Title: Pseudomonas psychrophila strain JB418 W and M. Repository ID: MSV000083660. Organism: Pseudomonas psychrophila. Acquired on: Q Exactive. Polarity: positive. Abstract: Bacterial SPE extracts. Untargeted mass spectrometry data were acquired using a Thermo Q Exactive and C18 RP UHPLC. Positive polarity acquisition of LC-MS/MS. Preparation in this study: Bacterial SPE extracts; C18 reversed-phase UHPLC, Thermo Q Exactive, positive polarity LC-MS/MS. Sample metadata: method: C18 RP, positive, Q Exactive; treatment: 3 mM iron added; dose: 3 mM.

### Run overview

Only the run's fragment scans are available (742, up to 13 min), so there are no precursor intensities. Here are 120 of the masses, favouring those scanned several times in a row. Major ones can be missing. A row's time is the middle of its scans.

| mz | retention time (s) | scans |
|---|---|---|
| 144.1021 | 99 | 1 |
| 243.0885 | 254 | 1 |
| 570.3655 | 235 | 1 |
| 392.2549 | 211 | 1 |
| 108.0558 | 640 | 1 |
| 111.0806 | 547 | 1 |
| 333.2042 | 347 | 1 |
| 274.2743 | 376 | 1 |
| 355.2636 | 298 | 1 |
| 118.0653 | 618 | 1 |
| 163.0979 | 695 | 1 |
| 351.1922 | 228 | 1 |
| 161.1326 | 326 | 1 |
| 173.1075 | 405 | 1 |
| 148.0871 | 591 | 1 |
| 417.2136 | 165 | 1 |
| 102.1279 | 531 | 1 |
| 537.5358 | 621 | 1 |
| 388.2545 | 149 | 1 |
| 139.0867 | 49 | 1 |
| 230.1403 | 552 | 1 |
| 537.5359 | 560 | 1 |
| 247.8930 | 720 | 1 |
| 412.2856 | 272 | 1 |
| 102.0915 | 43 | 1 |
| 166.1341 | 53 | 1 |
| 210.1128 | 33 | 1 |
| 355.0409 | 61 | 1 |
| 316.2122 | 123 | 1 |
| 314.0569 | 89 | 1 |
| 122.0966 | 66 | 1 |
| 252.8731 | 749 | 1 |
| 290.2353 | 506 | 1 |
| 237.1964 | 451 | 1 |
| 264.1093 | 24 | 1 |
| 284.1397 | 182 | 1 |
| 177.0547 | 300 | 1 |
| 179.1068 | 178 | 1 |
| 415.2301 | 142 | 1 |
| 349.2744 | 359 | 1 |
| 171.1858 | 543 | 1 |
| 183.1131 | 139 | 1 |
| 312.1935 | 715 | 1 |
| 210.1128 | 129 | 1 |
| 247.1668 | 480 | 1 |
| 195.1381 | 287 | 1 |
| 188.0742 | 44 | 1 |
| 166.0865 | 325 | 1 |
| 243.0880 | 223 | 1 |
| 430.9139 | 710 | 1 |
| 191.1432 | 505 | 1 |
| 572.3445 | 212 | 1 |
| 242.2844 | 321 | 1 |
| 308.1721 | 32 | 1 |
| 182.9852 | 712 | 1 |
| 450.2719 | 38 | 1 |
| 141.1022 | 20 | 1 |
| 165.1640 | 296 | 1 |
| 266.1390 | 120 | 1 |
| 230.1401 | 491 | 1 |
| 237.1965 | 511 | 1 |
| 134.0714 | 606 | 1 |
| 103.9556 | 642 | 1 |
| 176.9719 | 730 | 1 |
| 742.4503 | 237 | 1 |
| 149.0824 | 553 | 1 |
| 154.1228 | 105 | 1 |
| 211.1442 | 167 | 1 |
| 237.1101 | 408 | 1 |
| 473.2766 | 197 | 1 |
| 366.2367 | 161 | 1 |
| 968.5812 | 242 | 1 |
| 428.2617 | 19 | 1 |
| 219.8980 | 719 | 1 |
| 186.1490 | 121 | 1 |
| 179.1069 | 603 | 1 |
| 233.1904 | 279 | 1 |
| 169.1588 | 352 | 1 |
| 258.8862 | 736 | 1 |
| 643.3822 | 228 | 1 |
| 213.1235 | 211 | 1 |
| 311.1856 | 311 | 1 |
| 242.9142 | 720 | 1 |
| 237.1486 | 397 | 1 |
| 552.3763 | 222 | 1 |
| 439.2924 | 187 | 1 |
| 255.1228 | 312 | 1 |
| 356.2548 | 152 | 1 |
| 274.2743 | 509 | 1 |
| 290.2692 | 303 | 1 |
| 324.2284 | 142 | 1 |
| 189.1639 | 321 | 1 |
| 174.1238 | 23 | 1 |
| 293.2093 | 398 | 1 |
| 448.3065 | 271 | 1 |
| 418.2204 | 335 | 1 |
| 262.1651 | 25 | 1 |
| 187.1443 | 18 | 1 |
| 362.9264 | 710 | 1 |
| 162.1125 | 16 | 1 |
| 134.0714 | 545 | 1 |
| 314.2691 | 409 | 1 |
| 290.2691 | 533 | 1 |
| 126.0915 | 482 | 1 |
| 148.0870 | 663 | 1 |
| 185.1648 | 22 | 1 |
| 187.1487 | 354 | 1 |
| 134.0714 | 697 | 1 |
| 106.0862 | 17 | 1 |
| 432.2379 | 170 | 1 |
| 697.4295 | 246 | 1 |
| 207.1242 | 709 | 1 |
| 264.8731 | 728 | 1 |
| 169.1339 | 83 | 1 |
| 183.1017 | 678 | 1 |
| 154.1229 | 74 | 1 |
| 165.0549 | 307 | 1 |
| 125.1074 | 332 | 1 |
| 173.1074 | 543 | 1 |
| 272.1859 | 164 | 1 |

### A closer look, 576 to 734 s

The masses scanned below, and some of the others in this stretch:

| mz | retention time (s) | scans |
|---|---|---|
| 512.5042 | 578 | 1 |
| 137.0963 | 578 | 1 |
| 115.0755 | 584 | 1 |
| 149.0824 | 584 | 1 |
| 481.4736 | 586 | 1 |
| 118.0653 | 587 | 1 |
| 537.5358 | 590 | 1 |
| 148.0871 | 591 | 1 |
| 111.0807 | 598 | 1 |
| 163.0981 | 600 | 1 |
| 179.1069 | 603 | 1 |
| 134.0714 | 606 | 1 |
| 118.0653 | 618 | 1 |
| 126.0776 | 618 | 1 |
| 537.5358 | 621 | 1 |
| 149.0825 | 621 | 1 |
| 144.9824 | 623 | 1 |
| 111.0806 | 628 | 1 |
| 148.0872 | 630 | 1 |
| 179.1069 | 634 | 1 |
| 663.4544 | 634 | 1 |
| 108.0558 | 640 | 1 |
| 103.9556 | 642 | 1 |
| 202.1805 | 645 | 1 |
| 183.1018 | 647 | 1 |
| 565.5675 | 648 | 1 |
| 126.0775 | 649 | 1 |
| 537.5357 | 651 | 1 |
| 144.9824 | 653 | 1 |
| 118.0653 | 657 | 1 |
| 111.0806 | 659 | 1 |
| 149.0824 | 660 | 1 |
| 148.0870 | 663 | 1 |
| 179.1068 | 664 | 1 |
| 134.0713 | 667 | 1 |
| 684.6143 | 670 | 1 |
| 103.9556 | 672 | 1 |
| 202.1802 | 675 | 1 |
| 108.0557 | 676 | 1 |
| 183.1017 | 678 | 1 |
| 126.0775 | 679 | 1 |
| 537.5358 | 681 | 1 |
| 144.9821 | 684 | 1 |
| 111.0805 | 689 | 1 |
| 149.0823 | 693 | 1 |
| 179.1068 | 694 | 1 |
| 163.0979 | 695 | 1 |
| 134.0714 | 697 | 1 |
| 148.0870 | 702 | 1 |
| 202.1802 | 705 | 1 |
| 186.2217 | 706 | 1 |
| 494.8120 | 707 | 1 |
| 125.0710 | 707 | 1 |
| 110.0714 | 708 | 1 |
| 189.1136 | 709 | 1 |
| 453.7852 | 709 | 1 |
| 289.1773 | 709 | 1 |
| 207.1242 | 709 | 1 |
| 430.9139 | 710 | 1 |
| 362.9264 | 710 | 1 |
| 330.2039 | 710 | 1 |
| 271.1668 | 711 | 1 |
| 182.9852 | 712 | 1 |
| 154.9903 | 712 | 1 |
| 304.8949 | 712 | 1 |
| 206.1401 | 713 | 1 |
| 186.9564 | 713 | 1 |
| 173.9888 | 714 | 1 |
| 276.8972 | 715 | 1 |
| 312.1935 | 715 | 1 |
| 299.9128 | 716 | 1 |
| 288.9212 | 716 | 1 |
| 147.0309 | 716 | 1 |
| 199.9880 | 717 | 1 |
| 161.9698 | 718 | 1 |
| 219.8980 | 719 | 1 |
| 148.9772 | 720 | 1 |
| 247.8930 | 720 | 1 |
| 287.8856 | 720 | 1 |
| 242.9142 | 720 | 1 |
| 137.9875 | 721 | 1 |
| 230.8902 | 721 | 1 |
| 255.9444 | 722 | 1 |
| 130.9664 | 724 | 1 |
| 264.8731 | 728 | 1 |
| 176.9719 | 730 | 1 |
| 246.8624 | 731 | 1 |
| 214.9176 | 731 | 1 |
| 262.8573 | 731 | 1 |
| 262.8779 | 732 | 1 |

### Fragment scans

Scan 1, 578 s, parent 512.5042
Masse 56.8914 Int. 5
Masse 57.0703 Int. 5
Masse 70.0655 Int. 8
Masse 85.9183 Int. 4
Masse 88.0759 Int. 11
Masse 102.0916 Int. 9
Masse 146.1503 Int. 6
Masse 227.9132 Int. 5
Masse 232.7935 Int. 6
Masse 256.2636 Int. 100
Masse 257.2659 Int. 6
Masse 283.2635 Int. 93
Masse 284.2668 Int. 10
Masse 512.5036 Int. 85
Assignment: Ion formula C32H66NO3+; adduct and structure open. Estimated probability 0.99.
Peaks:
- 57.0703: C4H9+
- 70.0655: C4H8N+
- 88.0759: C4H10NO+
- 102.0916: C5H12NO+
- 256.2636: C16H34NO+
- 283.2635: C18H35O2+
- 512.5036: C32H66NO3+ precursor

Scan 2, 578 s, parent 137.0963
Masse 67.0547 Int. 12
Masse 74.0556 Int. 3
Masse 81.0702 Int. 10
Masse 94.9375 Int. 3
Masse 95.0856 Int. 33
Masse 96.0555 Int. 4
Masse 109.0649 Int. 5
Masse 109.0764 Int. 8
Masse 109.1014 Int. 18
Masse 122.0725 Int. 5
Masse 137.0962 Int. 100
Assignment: Ion formula C9H13O+; adduct and structure open. Estimated probability 1.00.
Peaks:
- 67.0547: C5H7+ (loss of C4H6O)
- 81.0702: C6H9+ (loss of C3H4O)
- 95.0856: C7H11+ (loss of C2H2O)
- 109.0649: C7H9O+ (loss of C2H4)
- 109.1014: C8H13+ (loss of CO)
- 122.0725: C8H10O+•
- 137.0962: C9H13O+ precursor

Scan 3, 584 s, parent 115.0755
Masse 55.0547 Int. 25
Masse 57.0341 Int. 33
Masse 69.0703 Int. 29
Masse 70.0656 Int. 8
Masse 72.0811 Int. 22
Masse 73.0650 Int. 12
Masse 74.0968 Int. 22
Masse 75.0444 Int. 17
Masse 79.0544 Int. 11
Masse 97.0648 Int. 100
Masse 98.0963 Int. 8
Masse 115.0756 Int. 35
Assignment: C6H11O2+; most likely C6H10O2 as [M+H]+. No structure assigned. Estimated probability 0.95.
Peaks:
- 55.0547: C4H7+ (loss of C2H4O2)
- 57.0341: C3H5O+ (loss of C3H6O)
- 69.0703: C5H9+ (loss of CH2O2)
- 73.0650: C4H9O+ (loss of C2H2O)
- 75.0444: C3H7O2+ (loss of C3H4)
- 79.0544: C6H7+ (loss of 2 H2O)
- 97.0648: C6H9O+ (loss of H2O)
- 115.0756: C6H11O2+ precursor
Ranked candidates for C6H10O2 [M+H]+:
- 0.19 Hexane-2,5-dione, CC(=O)CCC(C)=O
- 0.08 4-hydroxyhex-4-en-2-one, CC=C(O)CC(C)=O
- 0.04 1-prop-1-en-2-yloxypropan-2-one, C=C(C)OCC(C)=O
- 0.69 not listed

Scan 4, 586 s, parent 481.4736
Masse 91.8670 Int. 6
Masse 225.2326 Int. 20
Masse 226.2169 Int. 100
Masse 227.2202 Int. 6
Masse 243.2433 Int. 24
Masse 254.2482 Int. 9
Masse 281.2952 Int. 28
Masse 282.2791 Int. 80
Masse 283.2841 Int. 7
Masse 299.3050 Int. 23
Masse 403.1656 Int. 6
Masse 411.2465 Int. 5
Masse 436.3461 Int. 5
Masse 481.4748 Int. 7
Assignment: C30H61N2O2+; most likely C30H60N2O2 as [M+H]+. No structure assigned. Estimated probability 0.96.
Peaks:
- 225.2326: C14H29N2+
- 226.2169: C14H28NO+
- 243.2433: C14H31N2O+
- 254.2482: C16H32NO+
- 281.2952: C18H37N2+
- 282.2791: C18H36NO+ (loss of C12H25NO)
- 299.3050: C18H39N2O+ (loss of C12H22O)
- 481.4748: C30H61N2O2+ precursor
Ranked candidates for C30H60N2O2 [M+H]+:
- 0.18 CCCCCCCCCCCCCCCC(=O)NCCNC(=O)CCCCCCCCCCC (in silico)
- 0.82 not listed

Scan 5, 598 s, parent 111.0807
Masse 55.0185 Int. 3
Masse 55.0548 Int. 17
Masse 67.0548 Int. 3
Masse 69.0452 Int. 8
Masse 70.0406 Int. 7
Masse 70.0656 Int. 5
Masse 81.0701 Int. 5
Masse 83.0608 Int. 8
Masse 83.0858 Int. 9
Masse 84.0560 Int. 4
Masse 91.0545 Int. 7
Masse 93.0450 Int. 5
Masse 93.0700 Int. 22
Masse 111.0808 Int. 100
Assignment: Formula only (level 4): ion C7H11O+; adduct uncertain.
Peaks:
- 55.0185: C3H3O+ (loss of C4H8)
- 55.0548: C4H7+ (loss of C3H4O)
- 67.0548: C5H7+ (loss of C2H4O)
- 81.0701: C6H9+ (loss of CH2O)
- 83.0858: C6H11+ (loss of CO)
- 93.0700: C7H9+ (loss of H2O)
- 111.0808: C7H11O+ precursor

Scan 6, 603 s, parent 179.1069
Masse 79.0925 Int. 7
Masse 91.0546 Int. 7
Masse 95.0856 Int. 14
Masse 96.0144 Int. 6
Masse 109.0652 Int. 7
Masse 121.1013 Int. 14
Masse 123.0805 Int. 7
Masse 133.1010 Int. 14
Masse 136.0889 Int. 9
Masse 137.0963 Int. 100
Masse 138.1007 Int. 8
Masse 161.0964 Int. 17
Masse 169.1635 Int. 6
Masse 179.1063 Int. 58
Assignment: Ion formula C11H15O2+; adduct and structure open. Estimated probability 1.00. Likely class: Organooxygen compounds.
Peaks:
- 91.0546: C7H7+ (loss of C4H8O2)
- 95.0856: C7H11+ (loss of C4H4O2)
- 109.0652: C7H9O+ (loss of C4H6O)
- 121.1013: C9H13+ (loss of C2H2O2)
- 123.0805: C8H11O+ (loss of C3H4O)
- 133.1010: C10H13+ (loss of CH2O2)
- 137.0963: C9H13O+ (loss of C2H2O)
- 161.0964: C11H13O+ (loss of H2O)
- 179.1063: C11H15O2+ precursor

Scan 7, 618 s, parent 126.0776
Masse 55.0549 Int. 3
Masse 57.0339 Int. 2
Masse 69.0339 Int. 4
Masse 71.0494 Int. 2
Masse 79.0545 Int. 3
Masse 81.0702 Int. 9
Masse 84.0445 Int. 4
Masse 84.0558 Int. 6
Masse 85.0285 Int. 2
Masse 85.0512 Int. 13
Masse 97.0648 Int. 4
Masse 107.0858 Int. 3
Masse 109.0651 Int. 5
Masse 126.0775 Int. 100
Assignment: Ion formula C4H8N5+; adduct and structure open.

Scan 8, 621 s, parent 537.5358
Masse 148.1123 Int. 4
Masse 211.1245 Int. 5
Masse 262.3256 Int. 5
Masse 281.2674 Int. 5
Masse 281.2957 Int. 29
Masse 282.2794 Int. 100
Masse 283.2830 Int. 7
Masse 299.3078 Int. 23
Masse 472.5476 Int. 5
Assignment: Tentatively N-[2-(hexadecanoylamino)ethyl]hexadecanamide, CCCCCCCCCCCCCCCC(=O)NCCNC(=O)CCCCCCCCCCCCCCC or a related isomer (C34H68N2O2, [M+H]+). Estimated probability 0.67. Likely class: Fatty Acyls.
Peaks:
- 148.1123: C10H14N+
- 281.2957: C18H37N2+
- 282.2794: C18H36NO+

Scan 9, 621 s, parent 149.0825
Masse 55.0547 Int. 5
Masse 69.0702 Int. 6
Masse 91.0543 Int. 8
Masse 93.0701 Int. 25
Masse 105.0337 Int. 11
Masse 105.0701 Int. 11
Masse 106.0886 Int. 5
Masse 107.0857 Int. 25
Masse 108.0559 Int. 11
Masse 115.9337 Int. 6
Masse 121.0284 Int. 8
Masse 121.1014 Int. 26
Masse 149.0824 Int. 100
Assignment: Best ion formula, uncertain: C7H9N4+.

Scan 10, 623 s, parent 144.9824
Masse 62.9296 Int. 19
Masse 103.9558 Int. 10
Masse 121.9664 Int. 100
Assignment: Likely inorganic or metal-containing ion. Estimated probability 0.80.

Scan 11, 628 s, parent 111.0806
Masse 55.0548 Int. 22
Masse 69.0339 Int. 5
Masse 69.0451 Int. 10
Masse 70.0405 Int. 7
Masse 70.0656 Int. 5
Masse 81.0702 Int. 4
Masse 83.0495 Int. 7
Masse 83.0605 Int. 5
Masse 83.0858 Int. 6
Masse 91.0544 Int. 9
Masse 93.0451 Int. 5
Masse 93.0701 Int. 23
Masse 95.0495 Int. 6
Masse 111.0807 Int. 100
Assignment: Neutral losses: H2O to 93.0701, CO to 83.0858, C2H4 to 83.0495, C3H6 to 69.0339. Fragments with one fitting formula: 95.0495 C6H7O+, 93.0701 C7H9+, 83.0858 C6H11+, 83.0605 C4H7N2+, 83.0495 C5H7O+, 81.0702 C6H9+, 70.0656 C4H8N+, 70.0405 C2H4N3+, 69.0451 C3H5N2+, 69.0339 C4H5O+, 55.0548 C4H7+. Often a marker: 70.0656 (proline immonium); isomers are possible. No formula scored well. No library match.

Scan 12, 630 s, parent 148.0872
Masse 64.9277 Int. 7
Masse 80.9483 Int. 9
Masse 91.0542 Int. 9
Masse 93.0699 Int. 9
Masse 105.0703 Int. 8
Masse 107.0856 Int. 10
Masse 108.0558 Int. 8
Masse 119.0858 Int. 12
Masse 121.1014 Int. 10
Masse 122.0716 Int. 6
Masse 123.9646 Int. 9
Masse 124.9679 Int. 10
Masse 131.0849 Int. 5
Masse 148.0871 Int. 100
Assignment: Likely inorganic or metal-containing ion. This scan alone may not settle the call. Estimated probability 0.69.

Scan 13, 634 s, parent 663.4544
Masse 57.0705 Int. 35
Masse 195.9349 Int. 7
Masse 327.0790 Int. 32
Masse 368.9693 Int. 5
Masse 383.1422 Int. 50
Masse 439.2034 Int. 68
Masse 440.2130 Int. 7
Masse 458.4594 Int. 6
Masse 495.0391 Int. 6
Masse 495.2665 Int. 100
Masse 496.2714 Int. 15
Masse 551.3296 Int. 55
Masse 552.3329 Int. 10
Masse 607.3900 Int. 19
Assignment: [M+H]+ of C42H63O4P, probably Tris(2,4-di-tert-butylphenyl)phosphate, CC(C)(C)c1ccc(OP(=O)(Oc2ccc(C(C)(C)C)cc2C(C)(C)C)Oc2ccc(C(C)(C)C)cc2C(C)(C)C)c(C(C)(C)C)c1. Estimated probability 0.81. Likely class: Organic phosphoric acids and derivatives.
Peaks:
- 57.0705: C4H9+ (piece *C(C)(C)C)
- 327.0790: C18H16O4P+
- 383.1422: C22H24O4P+
- 439.2034: C26H32O4P+
- 495.2665: C30H40O4P+ (loss of C12H24)
- 551.3296: C34H48O4P+ (loss of C8H16)
- 607.3900: C38H56O4P+ (loss of C4H8)
Ranked candidates for C42H63O4P [M+H]+:
- 0.81 Tris(2,4-di-tert-butylphenyl)phosphate, CC(C)(C)c1ccc(OP(=O)(Oc2ccc(C(C)(C)C)cc2C(C)(C)C)Oc2ccc(C(C)(C)C)cc2C(C)(C)C)c(C(C)(C)C)c1
- 0.19 not listed

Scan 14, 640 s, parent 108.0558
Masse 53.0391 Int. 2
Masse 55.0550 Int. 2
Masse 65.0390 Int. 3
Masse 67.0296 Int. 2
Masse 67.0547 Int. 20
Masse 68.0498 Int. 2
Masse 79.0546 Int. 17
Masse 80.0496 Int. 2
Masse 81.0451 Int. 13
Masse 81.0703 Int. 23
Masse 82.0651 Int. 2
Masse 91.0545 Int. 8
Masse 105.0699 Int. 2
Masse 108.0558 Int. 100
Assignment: Best ion formula, uncertain: C5H6N3+.

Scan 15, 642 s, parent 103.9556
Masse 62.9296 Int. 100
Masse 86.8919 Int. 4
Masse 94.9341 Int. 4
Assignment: Likely inorganic or metal-containing ion. Estimated probability 0.65.

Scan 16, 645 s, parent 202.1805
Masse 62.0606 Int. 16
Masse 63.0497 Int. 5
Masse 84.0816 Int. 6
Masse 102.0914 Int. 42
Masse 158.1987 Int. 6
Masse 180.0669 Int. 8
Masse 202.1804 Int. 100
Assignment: Tentatively 4-Hydroxy-1-(2-hydroxyethyl)-2,2,6,6-tetramethylpiperidine, CC1(C)CC(O)CC(C)(C)N1CCO (C11H23NO2, [M+H]+). Estimated probability 0.65.
Peaks:
- 62.0606: C2H8NO+ (loss of C9H16O)
- 84.0816: C5H10N+ (loss of C6H14O2)
- 102.0914: C5H12NO+ (loss of C6H12O)
- 202.1804: C11H24NO2+ precursor
Ranked candidates for C11H23NO2 [M+H]+:
- 0.65 4-Hydroxy-1-(2-hydroxyethyl)-2,2,6,6-tetramethylpiperidine, CC1(C)CC(O)CC(C)(C)N1CCO
- 0.04 1-(2-hydroxyethyl)-2,2,5,6-tetramethylpiperidin-4-ol, CC1C(O)CC(C)(C)N(CCO)C1C
- 0.31 not listed

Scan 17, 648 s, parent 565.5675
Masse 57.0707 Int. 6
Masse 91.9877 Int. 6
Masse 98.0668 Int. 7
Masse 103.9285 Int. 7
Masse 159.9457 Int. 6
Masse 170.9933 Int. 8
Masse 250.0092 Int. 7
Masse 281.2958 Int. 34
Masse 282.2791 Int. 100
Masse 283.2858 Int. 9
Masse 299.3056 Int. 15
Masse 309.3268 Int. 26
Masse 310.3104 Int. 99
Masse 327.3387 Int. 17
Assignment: [M+H]+ of C36H72N2O2; probably N-[2-(hexadecanoylamino)ethyl]octadecanamide, CCCCCCCCCCCCCCCCCC(=O)NCCNC(=O)CCCCCCCCCCCCCCC or a near isomer. Estimated probability 0.72.
Peaks:
- 57.0707: C4H9+
- 281.2958: C18H37N2+
- 282.2791: C18H36NO+
- 299.3056: C18H39N2O+
- 309.3268: C20H41N2+
- 310.3104: C20H40NO+

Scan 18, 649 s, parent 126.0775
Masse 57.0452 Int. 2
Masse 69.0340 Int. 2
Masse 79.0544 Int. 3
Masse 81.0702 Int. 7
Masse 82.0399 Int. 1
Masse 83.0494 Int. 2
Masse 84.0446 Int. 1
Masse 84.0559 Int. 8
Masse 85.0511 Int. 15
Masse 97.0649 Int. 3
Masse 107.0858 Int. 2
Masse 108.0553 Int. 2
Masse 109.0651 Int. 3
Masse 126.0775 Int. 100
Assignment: Ion formula C4H8N5+; adduct and structure open. Estimated probability 0.99. Likely class: Triazines.
Peaks:
- 57.0452: C2H5N2+ (loss of C2H3N3)
- 82.0399: C3H4N3+ (loss of CH4N2)
- 84.0559: C3H6N3+ (loss of CH2N2)
- 126.0775: C4H8N5+ precursor

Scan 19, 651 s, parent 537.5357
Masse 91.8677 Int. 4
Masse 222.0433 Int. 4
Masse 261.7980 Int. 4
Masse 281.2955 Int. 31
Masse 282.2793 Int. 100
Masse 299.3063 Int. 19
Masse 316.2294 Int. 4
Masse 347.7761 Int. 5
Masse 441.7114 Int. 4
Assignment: Tentatively N-[2-(hexadecanoylamino)ethyl]hexadecanamide, CCCCCCCCCCCCCCCC(=O)NCCNC(=O)CCCCCCCCCCCCCCC or a related isomer (C34H68N2O2, [M+H]+). Estimated probability 0.54. Likely class: Fatty Acyls.
Peaks:
- 281.2955: C18H37N2+
- 282.2793: C18H36NO+
- 299.3063: C18H39N2O+

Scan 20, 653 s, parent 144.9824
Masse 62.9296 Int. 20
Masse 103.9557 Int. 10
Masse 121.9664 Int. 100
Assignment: Likely inorganic or metal-containing ion. Estimated probability 0.80.

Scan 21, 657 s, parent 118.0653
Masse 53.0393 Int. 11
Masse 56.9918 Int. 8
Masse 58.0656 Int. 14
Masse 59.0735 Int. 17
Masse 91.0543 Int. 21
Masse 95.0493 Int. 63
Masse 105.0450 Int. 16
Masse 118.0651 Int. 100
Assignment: Ion formula C8H8N+; adduct and structure open.

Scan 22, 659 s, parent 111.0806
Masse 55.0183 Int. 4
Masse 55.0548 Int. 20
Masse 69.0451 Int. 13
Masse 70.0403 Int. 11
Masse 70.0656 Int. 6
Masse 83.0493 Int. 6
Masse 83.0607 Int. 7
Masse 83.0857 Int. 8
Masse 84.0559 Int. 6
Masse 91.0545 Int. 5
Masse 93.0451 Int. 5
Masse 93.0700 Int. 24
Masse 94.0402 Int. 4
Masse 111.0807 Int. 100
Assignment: Neutral losses: H2O to 93.0700, CO to 83.0857, C2H4 to 83.0493, C4H8 to 55.0183. Fragments with one fitting formula: 93.0700 C7H9+, 84.0559 C3H6N3+, 83.0857 C6H11+, 83.0607 C4H7N2+, 83.0493 C5H7O+, 70.0656 C4H8N+, 70.0403 C2H4N3+, 69.0451 C3H5N2+, 55.0548 C4H7+, 55.0183 C3H3O+. Often a marker: 70.0656 (proline immonium); isomers are possible. No formula scored well. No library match.

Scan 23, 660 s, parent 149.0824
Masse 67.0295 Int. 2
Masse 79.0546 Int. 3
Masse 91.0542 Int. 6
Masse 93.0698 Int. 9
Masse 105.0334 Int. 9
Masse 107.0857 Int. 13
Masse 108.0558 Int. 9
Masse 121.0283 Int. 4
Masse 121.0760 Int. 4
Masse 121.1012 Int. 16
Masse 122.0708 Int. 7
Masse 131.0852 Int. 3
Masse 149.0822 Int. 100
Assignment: Best ion formula, uncertain: C7H9N4+.

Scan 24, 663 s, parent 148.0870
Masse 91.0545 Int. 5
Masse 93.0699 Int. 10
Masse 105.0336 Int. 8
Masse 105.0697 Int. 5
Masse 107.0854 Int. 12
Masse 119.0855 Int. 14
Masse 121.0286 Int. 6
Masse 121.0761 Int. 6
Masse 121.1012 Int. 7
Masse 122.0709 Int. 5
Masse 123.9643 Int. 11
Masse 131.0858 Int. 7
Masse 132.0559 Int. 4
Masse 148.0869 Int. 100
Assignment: Likely inorganic or metal-containing ion. This scan alone may not settle the call. Estimated probability 0.77.

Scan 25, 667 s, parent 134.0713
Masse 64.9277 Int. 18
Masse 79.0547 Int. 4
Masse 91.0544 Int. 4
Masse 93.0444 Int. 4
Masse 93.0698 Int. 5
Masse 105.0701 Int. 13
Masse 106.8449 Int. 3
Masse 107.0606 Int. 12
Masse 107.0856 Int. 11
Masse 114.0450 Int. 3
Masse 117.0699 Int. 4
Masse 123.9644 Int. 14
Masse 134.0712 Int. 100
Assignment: Ion formula C7H8N3+; adduct and structure open. This scan alone may not settle the call.

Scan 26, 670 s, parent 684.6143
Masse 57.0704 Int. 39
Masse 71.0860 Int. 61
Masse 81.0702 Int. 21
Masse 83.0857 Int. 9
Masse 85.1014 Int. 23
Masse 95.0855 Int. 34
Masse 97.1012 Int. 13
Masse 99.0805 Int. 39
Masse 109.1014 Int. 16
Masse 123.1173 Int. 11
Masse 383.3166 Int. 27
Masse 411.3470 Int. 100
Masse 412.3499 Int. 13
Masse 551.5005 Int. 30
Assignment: Lipid: TG 38:0 (C41H78O6, [M+NH4]+). Sum composition; the individual chains are not resolved.
Peaks:
- 57.0704: C4H9+
- 71.0860: C5H11+
- 81.0702: C6H9+
- 83.0857: C6H11+
- 85.1014: C6H13+
- 95.0855: C7H11+
- 97.1012: C7H13+
- 99.0805: C6H11O+
- 109.1014: C8H13+
- 123.1173: C9H15+
- 383.3166: C23H43O4+
- 411.3470: C25H47O4+

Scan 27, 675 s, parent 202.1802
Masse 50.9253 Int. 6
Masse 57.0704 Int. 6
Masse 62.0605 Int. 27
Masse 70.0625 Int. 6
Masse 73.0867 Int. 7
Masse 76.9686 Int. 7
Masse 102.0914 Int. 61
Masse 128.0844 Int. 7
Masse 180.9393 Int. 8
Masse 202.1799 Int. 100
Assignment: Tentatively 4-Hydroxy-1-(2-hydroxyethyl)-2,2,6,6-tetramethylpiperidine, CC1(C)CC(O)CC(C)(C)N1CCO or a related isomer (C11H23NO2, [M+H]+). Estimated probability 0.50. Likely class: Piperidines.
Peaks:
- 57.0704: C4H9+ (loss of C7H15NO2)
- 62.0605: C2H8NO+ (loss of C9H16O)
- 102.0914: C5H12NO+ (loss of C6H12O)
- 202.1799: C11H24NO2+ precursor
Ranked candidates for C11H23NO2 [M+H]+:
- 0.37 4-Hydroxy-1-(2-hydroxyethyl)-2,2,6,6-tetramethylpiperidine, CC1(C)CC(O)CC(C)(C)N1CCO
- 0.04 1-(2-hydroxyethyl)-2,2,5,6-tetramethylpiperidin-4-ol, CC1C(O)CC(C)(C)N(CCO)C1C
- 0.04 1-(2-hydroxyethyl)-2,2,5,5-tetramethylpiperidin-4-ol, CC1(C)CN(CCO)C(C)(C)CC1O
- 0.55 not listed

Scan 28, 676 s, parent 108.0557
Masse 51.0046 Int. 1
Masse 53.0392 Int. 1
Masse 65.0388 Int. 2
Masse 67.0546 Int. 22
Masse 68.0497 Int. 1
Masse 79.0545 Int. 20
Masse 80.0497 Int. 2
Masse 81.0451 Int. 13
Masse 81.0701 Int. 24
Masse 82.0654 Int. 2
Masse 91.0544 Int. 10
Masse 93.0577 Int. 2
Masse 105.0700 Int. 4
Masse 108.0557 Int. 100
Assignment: Best ion formula, uncertain: C5H6N3+.

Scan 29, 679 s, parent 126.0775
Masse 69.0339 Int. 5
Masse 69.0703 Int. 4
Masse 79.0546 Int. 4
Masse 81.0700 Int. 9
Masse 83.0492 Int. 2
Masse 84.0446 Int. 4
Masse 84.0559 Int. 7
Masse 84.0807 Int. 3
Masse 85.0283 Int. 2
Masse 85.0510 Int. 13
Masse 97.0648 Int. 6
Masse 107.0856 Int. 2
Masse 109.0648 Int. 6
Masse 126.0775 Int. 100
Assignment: Ion formula C4H8N5+; adduct and structure open.

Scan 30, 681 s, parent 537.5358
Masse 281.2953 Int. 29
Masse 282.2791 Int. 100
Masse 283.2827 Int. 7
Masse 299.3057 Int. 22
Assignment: Tentatively N-[2-(hexadecanoylamino)ethyl]hexadecanamide, CCCCCCCCCCCCCCCC(=O)NCCNC(=O)CCCCCCCCCCCCCCC or a related isomer (C34H68N2O2, [M+H]+). Estimated probability 0.68. Likely class: Fatty Acyls.
Peaks:
- 281.2953: C18H37N2+
- 282.2791: C18H36NO+
- 299.3057: C18H39N2O+

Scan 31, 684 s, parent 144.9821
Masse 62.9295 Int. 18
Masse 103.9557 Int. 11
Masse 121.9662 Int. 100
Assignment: Likely inorganic or metal-containing ion. Estimated probability 0.80.

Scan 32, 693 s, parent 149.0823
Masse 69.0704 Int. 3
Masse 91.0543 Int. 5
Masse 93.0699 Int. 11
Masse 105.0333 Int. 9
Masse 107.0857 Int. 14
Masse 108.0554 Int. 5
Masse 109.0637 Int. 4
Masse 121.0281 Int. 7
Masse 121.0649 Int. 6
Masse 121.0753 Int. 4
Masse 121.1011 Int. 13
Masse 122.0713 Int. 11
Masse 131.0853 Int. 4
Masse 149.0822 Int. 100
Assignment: Best ion formula, uncertain: C7H9N4+.

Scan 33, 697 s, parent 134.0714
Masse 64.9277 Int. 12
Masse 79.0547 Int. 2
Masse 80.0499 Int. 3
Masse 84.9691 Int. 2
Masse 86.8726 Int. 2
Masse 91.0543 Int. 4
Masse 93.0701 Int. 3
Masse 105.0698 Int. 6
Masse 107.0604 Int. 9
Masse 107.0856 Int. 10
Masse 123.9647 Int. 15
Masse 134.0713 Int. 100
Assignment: Ion formula C7H8N3+; adduct and structure open. This scan alone may not settle the call.

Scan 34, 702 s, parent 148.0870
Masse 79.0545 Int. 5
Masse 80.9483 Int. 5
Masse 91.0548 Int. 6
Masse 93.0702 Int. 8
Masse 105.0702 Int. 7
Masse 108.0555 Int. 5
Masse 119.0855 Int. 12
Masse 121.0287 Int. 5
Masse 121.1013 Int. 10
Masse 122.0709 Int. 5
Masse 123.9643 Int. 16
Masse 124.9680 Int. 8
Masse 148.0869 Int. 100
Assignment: Ion formula C8H10N3+; adduct and structure open. This scan alone may not settle the call.

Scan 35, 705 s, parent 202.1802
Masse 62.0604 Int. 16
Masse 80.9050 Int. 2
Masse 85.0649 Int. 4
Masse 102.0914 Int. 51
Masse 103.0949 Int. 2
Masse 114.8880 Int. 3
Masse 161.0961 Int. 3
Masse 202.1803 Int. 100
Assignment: Tentatively 4-Hydroxy-1-(2-hydroxyethyl)-2,2,6,6-tetramethylpiperidine, CC1(C)CC(O)CC(C)(C)N1CCO or a related isomer (C11H23NO2, [M+H]+). Estimated probability 0.52. Likely class: Piperidines.
Peaks:
- 62.0604: C2H8NO+ (loss of C9H16O)
- 85.0649: C5H9O+ (loss of C6H15NO)
- 102.0914: C5H12NO+ (loss of C6H12O)
- 202.1803: C11H24NO2+ precursor
Ranked candidates for C11H23NO2 [M+H]+:
- 0.39 4-Hydroxy-1-(2-hydroxyethyl)-2,2,6,6-tetramethylpiperidine, CC1(C)CC(O)CC(C)(C)N1CCO
- 0.04 1-(2-hydroxyethyl)-2,2,5,6-tetramethylpiperidin-4-ol, CC1C(O)CC(C)(C)N(CCO)C1C
- 0.04 1-(2-hydroxyethyl)-2,2,5,5-tetramethylpiperidin-4-ol, CC1(C)CN(CCO)C(C)(C)CC1O
- 0.53 not listed

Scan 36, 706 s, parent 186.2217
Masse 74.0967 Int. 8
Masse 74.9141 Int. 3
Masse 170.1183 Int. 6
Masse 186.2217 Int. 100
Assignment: Ion formula C12H28N+; adduct and structure open.

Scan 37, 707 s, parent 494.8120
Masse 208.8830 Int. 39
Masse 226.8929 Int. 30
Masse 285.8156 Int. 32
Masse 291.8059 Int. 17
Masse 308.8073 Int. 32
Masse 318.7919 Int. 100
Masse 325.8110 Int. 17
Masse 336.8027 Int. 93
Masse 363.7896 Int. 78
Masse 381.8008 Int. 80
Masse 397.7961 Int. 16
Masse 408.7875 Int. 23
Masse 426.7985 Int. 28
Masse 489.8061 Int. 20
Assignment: Likely inorganic or metal-containing ion. Estimated probability 0.80.

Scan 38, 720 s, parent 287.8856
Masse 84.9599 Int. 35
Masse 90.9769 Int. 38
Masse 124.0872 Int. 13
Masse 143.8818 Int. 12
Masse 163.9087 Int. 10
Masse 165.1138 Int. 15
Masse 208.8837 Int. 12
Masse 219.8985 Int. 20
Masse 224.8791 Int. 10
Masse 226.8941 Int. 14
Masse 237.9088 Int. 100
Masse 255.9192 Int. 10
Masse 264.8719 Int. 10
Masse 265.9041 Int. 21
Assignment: Likely inorganic or metal-containing ion. Estimated probability 0.65.

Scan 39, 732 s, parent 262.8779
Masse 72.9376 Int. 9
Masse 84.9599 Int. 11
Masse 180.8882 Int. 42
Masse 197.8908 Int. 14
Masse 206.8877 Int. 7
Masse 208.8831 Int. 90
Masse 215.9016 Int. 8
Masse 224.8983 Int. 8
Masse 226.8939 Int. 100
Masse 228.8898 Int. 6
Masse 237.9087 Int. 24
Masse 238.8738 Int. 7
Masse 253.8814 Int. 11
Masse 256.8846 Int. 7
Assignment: Likely inorganic or metal-containing ion. Estimated probability 0.65.

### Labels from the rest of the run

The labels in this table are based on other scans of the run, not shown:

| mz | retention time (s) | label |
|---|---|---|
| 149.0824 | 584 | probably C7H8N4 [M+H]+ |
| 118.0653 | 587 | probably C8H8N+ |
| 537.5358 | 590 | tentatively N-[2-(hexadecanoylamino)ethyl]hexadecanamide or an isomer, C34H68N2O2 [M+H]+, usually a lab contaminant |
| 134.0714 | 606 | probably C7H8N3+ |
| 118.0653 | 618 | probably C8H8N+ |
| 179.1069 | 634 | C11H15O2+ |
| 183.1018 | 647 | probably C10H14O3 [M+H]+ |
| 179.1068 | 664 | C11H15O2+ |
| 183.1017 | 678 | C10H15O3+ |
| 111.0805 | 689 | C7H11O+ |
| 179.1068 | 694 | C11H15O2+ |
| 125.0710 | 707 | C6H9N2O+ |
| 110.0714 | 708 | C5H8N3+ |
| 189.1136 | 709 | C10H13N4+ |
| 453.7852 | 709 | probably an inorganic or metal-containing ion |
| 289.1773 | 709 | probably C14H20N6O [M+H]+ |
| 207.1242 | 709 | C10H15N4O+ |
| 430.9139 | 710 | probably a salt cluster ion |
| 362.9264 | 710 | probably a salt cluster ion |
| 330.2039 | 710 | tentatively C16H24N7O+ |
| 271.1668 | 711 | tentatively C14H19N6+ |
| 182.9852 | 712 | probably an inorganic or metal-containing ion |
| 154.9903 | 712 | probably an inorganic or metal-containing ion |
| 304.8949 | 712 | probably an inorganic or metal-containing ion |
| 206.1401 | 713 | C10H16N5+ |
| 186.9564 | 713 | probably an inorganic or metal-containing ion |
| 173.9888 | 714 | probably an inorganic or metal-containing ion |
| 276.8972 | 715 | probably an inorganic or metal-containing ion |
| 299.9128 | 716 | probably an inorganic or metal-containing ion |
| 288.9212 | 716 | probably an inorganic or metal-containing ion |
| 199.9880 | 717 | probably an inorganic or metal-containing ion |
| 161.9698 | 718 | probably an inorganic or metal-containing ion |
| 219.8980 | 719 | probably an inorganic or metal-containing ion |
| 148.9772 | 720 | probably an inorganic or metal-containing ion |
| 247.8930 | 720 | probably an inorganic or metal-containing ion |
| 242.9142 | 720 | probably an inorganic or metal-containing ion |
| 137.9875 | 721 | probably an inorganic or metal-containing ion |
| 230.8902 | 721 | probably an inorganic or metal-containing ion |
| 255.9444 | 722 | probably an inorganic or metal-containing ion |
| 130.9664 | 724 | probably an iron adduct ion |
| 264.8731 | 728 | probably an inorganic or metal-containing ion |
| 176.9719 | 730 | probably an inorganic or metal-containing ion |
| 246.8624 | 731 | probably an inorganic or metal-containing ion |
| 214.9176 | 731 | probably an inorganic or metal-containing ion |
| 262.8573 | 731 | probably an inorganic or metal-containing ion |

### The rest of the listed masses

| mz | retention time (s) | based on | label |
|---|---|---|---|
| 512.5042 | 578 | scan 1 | C32H66NO3+ |
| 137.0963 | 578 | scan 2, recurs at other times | C9H13O+ (perhaps background, or a peak's tail) |
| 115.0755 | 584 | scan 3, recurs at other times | probably C6H10O2 [M+H]+ (perhaps background, or a peak's tail) |
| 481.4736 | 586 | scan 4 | probably C30H60N2O2 [M+H]+ |
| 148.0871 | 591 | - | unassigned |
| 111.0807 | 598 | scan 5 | C7H11O+ |
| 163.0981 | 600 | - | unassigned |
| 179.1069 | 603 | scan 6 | C11H15O2+ |
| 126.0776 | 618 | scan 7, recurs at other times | probably C4H8N5+ (perhaps background, or a peak's tail) |
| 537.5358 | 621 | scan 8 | tentatively N-[2-(hexadecanoylamino)ethyl]hexadecanamide or an isomer, C34H68N2O2 [M+H]+, usually a lab contaminant |
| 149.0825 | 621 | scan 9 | tentatively C7H9N4+ |
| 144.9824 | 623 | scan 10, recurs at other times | probably an inorganic or metal-containing ion (perhaps background, or a peak's tail) |
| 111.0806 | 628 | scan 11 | unassigned |
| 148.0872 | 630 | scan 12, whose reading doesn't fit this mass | unassigned |
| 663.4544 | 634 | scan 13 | likely Tris(2,4-di-tert-butylphenyl)phosphate, C42H63O4P [M+H]+, usually a lab contaminant |
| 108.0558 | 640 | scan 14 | tentatively C5H6N3+ |
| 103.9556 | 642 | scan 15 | probably an inorganic or metal-containing ion |
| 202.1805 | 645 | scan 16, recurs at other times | tentatively 4-Hydroxy-1-(2-hydroxyethyl)-2,2,6,6-tetramethylpiperidine, C11H23NO2 [M+H]+, usually a lab contaminant (perhaps background, or a peak's tail) |
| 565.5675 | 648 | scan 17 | likely N-[2-(hexadecanoylamino)ethyl]octadecanamide or an isomer, C36H72N2O2 [M+H]+, usually a lab contaminant |
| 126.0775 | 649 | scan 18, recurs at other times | C4H8N5+ (perhaps background, or a peak's tail) |
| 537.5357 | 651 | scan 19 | tentatively N-[2-(hexadecanoylamino)ethyl]hexadecanamide or an isomer, C34H68N2O2 [M+H]+, usually a lab contaminant |
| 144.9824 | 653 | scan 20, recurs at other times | probably an inorganic or metal-containing ion (perhaps background, or a peak's tail) |
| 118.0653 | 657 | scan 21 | probably C8H8N+ |
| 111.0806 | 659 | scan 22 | unassigned |
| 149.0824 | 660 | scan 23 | tentatively C7H9N4+ |
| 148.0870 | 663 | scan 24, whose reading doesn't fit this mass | unassigned |
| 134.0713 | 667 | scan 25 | probably C7H8N3+ |
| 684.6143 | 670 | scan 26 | TG 38:0, C41H78O6 [M+NH4]+ |
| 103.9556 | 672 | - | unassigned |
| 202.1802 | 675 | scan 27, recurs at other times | tentatively 4-Hydroxy-1-(2-hydroxyethyl)-2,2,6,6-tetramethylpiperidine or an isomer, C11H23NO2 [M+H]+, usually a lab contaminant (perhaps background, or a peak's tail) |
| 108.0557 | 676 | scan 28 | tentatively C5H6N3+ |
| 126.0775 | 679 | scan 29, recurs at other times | probably C4H8N5+ (perhaps background, or a peak's tail) |
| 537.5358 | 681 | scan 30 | tentatively N-[2-(hexadecanoylamino)ethyl]hexadecanamide or an isomer, C34H68N2O2 [M+H]+, usually a lab contaminant |
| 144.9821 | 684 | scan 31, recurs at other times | probably an inorganic or metal-containing ion (perhaps background, or a peak's tail) |
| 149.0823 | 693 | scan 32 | tentatively C7H9N4+ |
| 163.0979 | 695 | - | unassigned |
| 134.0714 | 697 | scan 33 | probably C7H8N3+ |
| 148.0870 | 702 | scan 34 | probably C8H10N3+ |
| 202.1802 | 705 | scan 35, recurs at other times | tentatively 4-Hydroxy-1-(2-hydroxyethyl)-2,2,6,6-tetramethylpiperidine or an isomer, C11H23NO2 [M+H]+, usually a lab contaminant (perhaps background, or a peak's tail) |
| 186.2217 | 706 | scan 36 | probably C12H28N+ |
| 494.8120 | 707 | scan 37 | probably an inorganic or metal-containing ion |
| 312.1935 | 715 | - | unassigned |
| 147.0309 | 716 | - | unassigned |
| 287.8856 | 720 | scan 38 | probably an inorganic or metal-containing ion |
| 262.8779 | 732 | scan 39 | probably an inorganic or metal-containing ion |